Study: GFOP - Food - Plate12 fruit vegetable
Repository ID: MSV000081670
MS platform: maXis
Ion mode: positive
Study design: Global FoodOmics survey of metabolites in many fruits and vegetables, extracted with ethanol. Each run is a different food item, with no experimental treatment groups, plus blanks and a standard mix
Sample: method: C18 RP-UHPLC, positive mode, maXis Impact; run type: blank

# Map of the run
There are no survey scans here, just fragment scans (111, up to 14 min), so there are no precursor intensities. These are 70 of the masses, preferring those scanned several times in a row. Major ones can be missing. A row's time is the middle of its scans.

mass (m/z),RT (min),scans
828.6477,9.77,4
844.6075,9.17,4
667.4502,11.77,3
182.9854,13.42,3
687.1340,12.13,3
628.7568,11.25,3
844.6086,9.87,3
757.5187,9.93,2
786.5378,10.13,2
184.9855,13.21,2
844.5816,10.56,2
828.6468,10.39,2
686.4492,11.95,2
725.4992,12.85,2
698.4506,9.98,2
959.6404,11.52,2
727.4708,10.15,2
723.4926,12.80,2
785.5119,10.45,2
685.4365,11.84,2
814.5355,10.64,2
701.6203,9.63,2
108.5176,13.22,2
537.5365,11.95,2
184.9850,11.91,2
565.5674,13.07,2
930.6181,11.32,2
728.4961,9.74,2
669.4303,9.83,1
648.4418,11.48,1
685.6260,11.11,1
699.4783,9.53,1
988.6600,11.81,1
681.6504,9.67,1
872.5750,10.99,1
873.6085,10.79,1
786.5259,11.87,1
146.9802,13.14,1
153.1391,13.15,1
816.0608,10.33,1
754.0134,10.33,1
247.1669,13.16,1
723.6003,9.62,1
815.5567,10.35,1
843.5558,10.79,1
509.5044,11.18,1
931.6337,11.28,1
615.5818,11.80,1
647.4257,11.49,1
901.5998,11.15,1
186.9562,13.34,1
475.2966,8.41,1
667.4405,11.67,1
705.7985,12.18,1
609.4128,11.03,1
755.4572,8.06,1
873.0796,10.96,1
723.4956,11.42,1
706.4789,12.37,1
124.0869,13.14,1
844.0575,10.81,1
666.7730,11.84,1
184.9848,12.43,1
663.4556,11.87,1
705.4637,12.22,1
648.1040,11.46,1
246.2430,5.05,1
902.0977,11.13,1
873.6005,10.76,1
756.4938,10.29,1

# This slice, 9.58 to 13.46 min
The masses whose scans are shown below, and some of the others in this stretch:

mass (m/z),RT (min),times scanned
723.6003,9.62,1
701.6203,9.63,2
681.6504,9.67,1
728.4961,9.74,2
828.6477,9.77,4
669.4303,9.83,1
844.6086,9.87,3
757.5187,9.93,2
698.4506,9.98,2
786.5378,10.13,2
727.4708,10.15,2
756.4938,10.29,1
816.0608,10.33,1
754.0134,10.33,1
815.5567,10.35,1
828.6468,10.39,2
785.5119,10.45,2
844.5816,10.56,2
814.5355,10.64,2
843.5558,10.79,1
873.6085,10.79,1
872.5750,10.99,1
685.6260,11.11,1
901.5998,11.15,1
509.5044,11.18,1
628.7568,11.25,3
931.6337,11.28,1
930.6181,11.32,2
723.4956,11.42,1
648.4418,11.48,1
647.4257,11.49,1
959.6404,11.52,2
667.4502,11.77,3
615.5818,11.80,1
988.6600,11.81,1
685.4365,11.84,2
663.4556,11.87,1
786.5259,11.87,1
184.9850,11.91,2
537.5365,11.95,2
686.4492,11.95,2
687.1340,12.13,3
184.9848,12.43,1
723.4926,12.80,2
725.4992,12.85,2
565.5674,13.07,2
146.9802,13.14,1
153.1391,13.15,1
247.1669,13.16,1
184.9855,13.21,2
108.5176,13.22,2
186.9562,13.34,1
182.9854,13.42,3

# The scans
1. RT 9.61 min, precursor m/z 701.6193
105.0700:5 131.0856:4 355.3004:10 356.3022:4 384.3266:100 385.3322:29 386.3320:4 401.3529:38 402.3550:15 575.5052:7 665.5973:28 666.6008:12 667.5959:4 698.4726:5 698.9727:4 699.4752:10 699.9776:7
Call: Tentative composition C44H81N2O4+. (p = 0.67). Likely class: Fatty Acyls.
Fragment ions: 665.5973 = C44H77N2O2+ (2 H2O lost); 575.5052 = C37H67O4+; 401.3529 = C26H45N2O+; 384.3266 = C26H42NO+; 355.3004 = C25H39O+; 131.0856 = C10H11+; 105.0700 = C8H9+
Structure candidates for C44H80N2O4 [M+H]+, most likely first: 0.28 CCCCCCC(O)CCCCCCCCCCC(=O)NCc1cccc(CNC(=O)CCCCCCCCCCC(O)CCCCCC)c1; 0.17 CCCCCCC(O)CCCCCCCCCCC(=O)NCc1ccc(CNC(=O)CCCCCCCCCCC(O)CCCCCC)cc1; 0.03 CCCCCCCC(O)CCCCCCCCCC(=O)NCc1cccc(CNC(=O)CCCCCCCCCC(O)CCCCCCC)c1; 0.52 not listed

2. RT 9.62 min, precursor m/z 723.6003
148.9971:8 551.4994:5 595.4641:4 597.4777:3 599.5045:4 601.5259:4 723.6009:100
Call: Tentative composition C44H80N2NaO4+. Another ion of the same compound would help confirm this.

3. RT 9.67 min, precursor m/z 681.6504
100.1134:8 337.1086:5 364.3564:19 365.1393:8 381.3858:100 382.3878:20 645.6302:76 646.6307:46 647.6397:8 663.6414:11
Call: Tentatively CCCCCCC(O)CCCCCCCCCCC(=O)NCCCCCCNC(=O)CCCCCCCCCCC(O)CCCCCC or a related isomer (C42H84N2O4, [M+H]+). (p = 0.51). Likely class: Fatty Acyls.
Fragment ions: 663.6414 = C42H83N2O3+ (H2O lost); 645.6302 = C42H81N2O2+ (2 H2O lost); 381.3858 = C24H49N2O+; 364.3564 = C24H46NO+

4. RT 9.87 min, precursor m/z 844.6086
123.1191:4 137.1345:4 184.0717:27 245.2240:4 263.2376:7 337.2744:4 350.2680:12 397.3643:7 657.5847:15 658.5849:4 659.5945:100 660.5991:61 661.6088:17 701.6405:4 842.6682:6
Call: PS 40:2, C46H86NO10P, [M+H]+; phosphatidylserine by its class-specific fragments.
Fragment ions: 659.5945 = C43H79O4+; 657.5847 = C43H77O4+; 350.2680 = C21H36NO3+; 263.2376 = C18H31O+

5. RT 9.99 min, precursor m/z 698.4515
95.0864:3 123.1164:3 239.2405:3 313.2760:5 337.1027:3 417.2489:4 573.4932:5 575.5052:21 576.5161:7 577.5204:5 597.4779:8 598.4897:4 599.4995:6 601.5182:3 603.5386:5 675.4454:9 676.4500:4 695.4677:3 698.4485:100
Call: No confident match or formula.

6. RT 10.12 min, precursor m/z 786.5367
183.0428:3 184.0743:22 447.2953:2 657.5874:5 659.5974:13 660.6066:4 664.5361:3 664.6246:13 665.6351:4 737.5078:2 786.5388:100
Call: Tentative composition C44H78NNaO7P+. Another ion of the same compound would help confirm this.

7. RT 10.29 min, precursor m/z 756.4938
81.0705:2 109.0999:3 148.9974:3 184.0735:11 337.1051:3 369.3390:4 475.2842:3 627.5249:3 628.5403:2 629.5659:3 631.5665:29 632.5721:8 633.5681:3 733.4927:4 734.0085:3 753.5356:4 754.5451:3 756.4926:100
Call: Tentative composition C44H71NO7P+. A better scan would help confirm this.

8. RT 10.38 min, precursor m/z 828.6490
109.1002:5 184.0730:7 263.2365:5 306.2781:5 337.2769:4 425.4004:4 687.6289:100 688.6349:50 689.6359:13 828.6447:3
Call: The ion is C47H91NO8P+. (p = 0.99). Likely class: Glycerophospholipids.
Fragment ions: 828.6447 = C47H91NO8P+ (precursor); 687.6289 = C45H83O4+; 306.2781 = C20H36NO+; 263.2365 = C18H31O+; 184.0730 = C5H15NO4P+; 109.1002 = C8H13+

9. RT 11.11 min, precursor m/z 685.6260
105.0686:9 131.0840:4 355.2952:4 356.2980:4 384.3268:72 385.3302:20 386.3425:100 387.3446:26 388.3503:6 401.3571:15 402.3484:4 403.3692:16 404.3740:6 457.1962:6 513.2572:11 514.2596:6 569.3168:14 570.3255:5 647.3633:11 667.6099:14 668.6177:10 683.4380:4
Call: Tentative composition C44H81N2O3+. (p = 0.59).
Fragment ions: 667.6099 = C44H79N2O2+ (H2O lost); 403.3692 = C26H47N2O+; 386.3425 = C26H44NO+; 384.3268 = C26H42NO+; 355.2952 = C20H39N2O3+
Structure candidates for C44H80N2O3 [M+H]+, most likely first: 0.26 CCCCCCCCCCCCCCCCCC(=O)NCc1cccc(CNC(=O)CCCCCCCCCCC(O)CCCCCC)c1; 0.74 not listed

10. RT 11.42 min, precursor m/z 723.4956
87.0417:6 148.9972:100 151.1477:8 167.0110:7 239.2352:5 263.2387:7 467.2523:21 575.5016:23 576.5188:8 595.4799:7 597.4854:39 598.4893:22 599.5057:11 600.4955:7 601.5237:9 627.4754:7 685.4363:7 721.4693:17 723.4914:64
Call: Tentatively CCCCCC=CCC=CCCCCCCCC(=O)OCC(COP(=O)(O)OCC)OC(=O)CCCCCCCCCCCCCCC or a related isomer (C39H73O8P, [M+Na]+). (p = 0.52). Likely class: Glycerophospholipids.
Fragment ions: 723.4914 = C39H73NaO8P+ (precursor); 598.4893 = C37H67NaO4+•; 595.4799 = C34H69NaO4P+; 467.2523 = C23H41NaO6P+; 263.2387 = C18H31O+; 151.1477 = C11H19+; 148.9972 = C2H7NaO4P+

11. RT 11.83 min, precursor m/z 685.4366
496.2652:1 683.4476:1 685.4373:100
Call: Tentative composition C42H63NaO4P+. Another ion of the same compound would help confirm this.

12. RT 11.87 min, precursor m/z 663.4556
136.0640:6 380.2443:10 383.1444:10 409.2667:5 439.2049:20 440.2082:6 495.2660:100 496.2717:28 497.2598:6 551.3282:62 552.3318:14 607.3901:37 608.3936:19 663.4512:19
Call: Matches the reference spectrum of Tris(2,4-di-tert-butylphenyl)phosphate. Formula C42H63O4P, ion [M+H]+, structure CC(C)(C)c1ccc(OP(=O)(Oc2ccc(C(C)(C)C)cc2C(C)(C)C)Oc2ccc(C(C)(C)C)cc2C(C)(C)C)c(C(C)(C)C)c1. Class: Organic acids and derivatives > Organic phosphoric acids and derivatives.
Fragment ions: 663.4512 = C42H64O4P+ (precursor); 607.3901 = C38H56O4P+ (C4H8 lost); 551.3282 = C34H48O4P+; 495.2660 = C30H40O4P+; 439.2049 = C26H32O4P+

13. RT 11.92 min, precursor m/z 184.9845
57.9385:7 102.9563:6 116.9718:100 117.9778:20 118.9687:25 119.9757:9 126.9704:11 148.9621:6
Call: Reads as inorganic or metal-containing ion. (p = 0.80)

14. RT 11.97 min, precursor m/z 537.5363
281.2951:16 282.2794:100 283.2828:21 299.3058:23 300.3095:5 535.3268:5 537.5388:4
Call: Tentatively N-[2-(hexadecanoylamino)ethyl]hexadecanamide, CCCCCCCCCCCCCCCC(=O)NCCNC(=O)CCCCCCCCCCCCCCC or a related isomer (C34H68N2O2, [M+H]+). (p = 0.68). Likely class: Fatty Acyls.
Fragment ions: 537.5388 = C34H69N2O2+ (precursor); 299.3058 = C18H39N2O+; 282.2794 = C18H36NO+; 281.2951 = C18H37N2+

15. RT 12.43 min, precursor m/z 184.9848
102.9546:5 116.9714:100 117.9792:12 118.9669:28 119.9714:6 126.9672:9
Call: Reads as inorganic or metal-containing ion. (p = 0.80)

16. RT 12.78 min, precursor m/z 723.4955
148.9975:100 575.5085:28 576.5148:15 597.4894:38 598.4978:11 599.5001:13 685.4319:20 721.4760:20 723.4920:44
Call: Tentatively CCCCCC=CCC=CCCCCCCCC(=O)OCC(COP(=O)(O)OCC)OC(=O)CCCCCCCCCCCCCCC or a related isomer (C39H73O8P, [M+Na]+). (p = 0.52). Likely class: Glycerophospholipids.
Fragment ions: 723.4920 = C39H73NaO8P+ (precursor); 599.5001 = C37H68NaO4+; 576.5148 = C37H68O4+•; 148.9975 = C2H7NaO4P+

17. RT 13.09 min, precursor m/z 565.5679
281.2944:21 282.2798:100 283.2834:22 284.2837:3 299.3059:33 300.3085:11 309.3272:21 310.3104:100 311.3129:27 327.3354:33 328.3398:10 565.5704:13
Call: Tentatively N-[2-(hexadecanoylamino)ethyl]octadecanamide, CCCCCCCCCCCCCCCCCC(=O)NCCNC(=O)CCCCCCCCCCCCCCC or a related isomer (C36H72N2O2, [M+H]+). (p = 0.58). Likely class: Fatty Acyls.
Fragment ions: 565.5704 = C36H73N2O2+ (precursor); 327.3354 = C20H43N2O+; 310.3104 = C20H40NO+; 309.3272 = C20H41N2+; 299.3059 = C18H39N2O+; 282.2798 = C18H36NO+; 281.2944 = C18H37N2+

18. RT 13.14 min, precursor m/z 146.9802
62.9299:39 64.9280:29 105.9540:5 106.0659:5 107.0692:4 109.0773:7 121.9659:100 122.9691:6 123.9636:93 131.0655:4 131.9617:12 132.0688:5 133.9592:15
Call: Reads as inorganic or metal-containing ion. (p = 0.80)

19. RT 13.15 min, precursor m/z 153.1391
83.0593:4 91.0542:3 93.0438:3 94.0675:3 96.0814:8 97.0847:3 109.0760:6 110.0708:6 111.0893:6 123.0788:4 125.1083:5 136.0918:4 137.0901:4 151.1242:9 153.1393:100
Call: Tentative composition C9H17N2+. The call may need more than this one scan.

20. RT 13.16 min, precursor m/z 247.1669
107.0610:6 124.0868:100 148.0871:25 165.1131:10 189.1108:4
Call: Tentative composition C12H19N6+. (p = 0.74).
Fragment ions: 165.1131 = C8H13N4+ (C4H6N2 lost); 148.0871 = C8H10N3+ (C4H9N3 lost); 124.0868 = C6H10N3+; 107.0610 = C6H7N2+

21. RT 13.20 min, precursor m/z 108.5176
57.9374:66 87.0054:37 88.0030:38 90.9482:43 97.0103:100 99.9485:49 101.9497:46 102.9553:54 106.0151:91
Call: Reads as inorganic or metal-containing ion. A better scan would help confirm this. (p = 0.78)

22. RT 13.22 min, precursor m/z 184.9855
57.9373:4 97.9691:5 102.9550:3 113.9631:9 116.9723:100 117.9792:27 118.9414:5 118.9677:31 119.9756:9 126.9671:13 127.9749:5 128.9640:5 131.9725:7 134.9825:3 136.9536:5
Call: Reads as inorganic or metal-containing ion. (p = 0.80)

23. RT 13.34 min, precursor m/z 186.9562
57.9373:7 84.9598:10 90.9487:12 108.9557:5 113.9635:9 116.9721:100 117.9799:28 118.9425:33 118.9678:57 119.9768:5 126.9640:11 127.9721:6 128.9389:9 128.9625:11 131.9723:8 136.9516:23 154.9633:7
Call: Reads as inorganic or metal-containing ion. (p = 0.80)

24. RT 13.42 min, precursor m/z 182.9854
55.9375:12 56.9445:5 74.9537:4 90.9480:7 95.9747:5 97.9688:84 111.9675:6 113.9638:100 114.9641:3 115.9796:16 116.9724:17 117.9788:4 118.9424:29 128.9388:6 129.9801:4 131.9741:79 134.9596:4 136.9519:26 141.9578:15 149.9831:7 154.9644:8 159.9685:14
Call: Reads as inorganic or metal-containing ion. (p = 0.80)

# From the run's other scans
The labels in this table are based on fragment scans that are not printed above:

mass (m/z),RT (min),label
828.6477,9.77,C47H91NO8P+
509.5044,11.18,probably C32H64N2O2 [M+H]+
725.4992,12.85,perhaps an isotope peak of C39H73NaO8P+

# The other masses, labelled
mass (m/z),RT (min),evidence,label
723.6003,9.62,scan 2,tentatively C44H80N2NaO4+
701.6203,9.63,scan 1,tentatively C44H81N2O4+
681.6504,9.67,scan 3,"tentatively CCCCCCC(O)CCCCCCCCCCC(=O)NCCCCCCNC(=O)CCCCCCCCCCC(O)CCCCCC or an isomer, C42H84N2O4 [M+H]+, usually a lab contaminant"
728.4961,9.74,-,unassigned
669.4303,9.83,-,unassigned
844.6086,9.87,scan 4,"PS 40:2, C46H86NO10P [M+H]+"
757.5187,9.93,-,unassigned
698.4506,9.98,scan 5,unassigned
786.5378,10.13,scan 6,tentatively C44H78NNaO7P+
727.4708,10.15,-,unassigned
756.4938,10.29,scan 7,tentatively C44H71NO7P+
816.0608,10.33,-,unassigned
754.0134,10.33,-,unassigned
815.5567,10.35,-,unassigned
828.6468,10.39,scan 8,C47H91NO8P+
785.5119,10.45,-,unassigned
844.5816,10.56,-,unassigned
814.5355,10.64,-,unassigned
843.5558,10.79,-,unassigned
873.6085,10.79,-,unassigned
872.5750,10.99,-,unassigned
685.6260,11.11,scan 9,tentatively C44H81N2O3+
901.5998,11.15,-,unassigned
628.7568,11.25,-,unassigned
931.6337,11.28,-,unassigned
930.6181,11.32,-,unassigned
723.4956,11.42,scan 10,"tentatively CCCCCC=CCC=CCCCCCCCC(=O)OCC(COP(=O)(O)OCC)OC(=O)CCCCCCCCCCCCCCC or an isomer, C39H73O8P [M+Na]+"
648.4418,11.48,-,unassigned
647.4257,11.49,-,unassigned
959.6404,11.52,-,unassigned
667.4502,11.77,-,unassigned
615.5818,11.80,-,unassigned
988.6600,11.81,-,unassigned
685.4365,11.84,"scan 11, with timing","probably [M+Na]+ of the molecule that gives 663.4556 (putatively Tris(2,4-di-tert-butylphenyl)phosphate), usually a lab contaminant"
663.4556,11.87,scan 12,"putatively Tris(2,4-di-tert-butylphenyl)phosphate, C42H63O4P [M+H]+, usually a lab contaminant"
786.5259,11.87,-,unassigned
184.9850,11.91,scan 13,probably an inorganic or metal-containing ion
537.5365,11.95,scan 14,"tentatively N-[2-(hexadecanoylamino)ethyl]hexadecanamide or an isomer, C34H68N2O2 [M+H]+, usually a lab contaminant"
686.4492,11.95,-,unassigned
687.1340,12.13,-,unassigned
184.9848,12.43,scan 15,probably an inorganic or metal-containing ion
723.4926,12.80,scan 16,"tentatively CCCCCC=CCC=CCCCCCCCC(=O)OCC(COP(=O)(O)OCC)OC(=O)CCCCCCCCCCCCCCC or an isomer, C39H73O8P [M+Na]+"
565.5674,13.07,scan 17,"tentatively N-[2-(hexadecanoylamino)ethyl]octadecanamide or an isomer, C36H72N2O2 [M+H]+, usually a lab contaminant"
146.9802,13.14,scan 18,probably an inorganic or metal-containing ion
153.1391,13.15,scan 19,tentatively C9H17N2+
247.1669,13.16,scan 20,tentatively C12H19N6+
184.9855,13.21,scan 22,probably an inorganic or metal-containing ion
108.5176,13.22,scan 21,probably an inorganic or metal-containing ion
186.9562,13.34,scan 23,probably an inorganic or metal-containing ion
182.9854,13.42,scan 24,probably an inorganic or metal-containing ion

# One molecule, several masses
- At 11.87 min, 2 masses probably come from one molecule, putatively Tris(2,4-di-tert-butylphenyl)phosphate (C42H63O4P), usually a lab contaminant: 663.4556 [M+H]+ and 685.4365 [M+Na]+.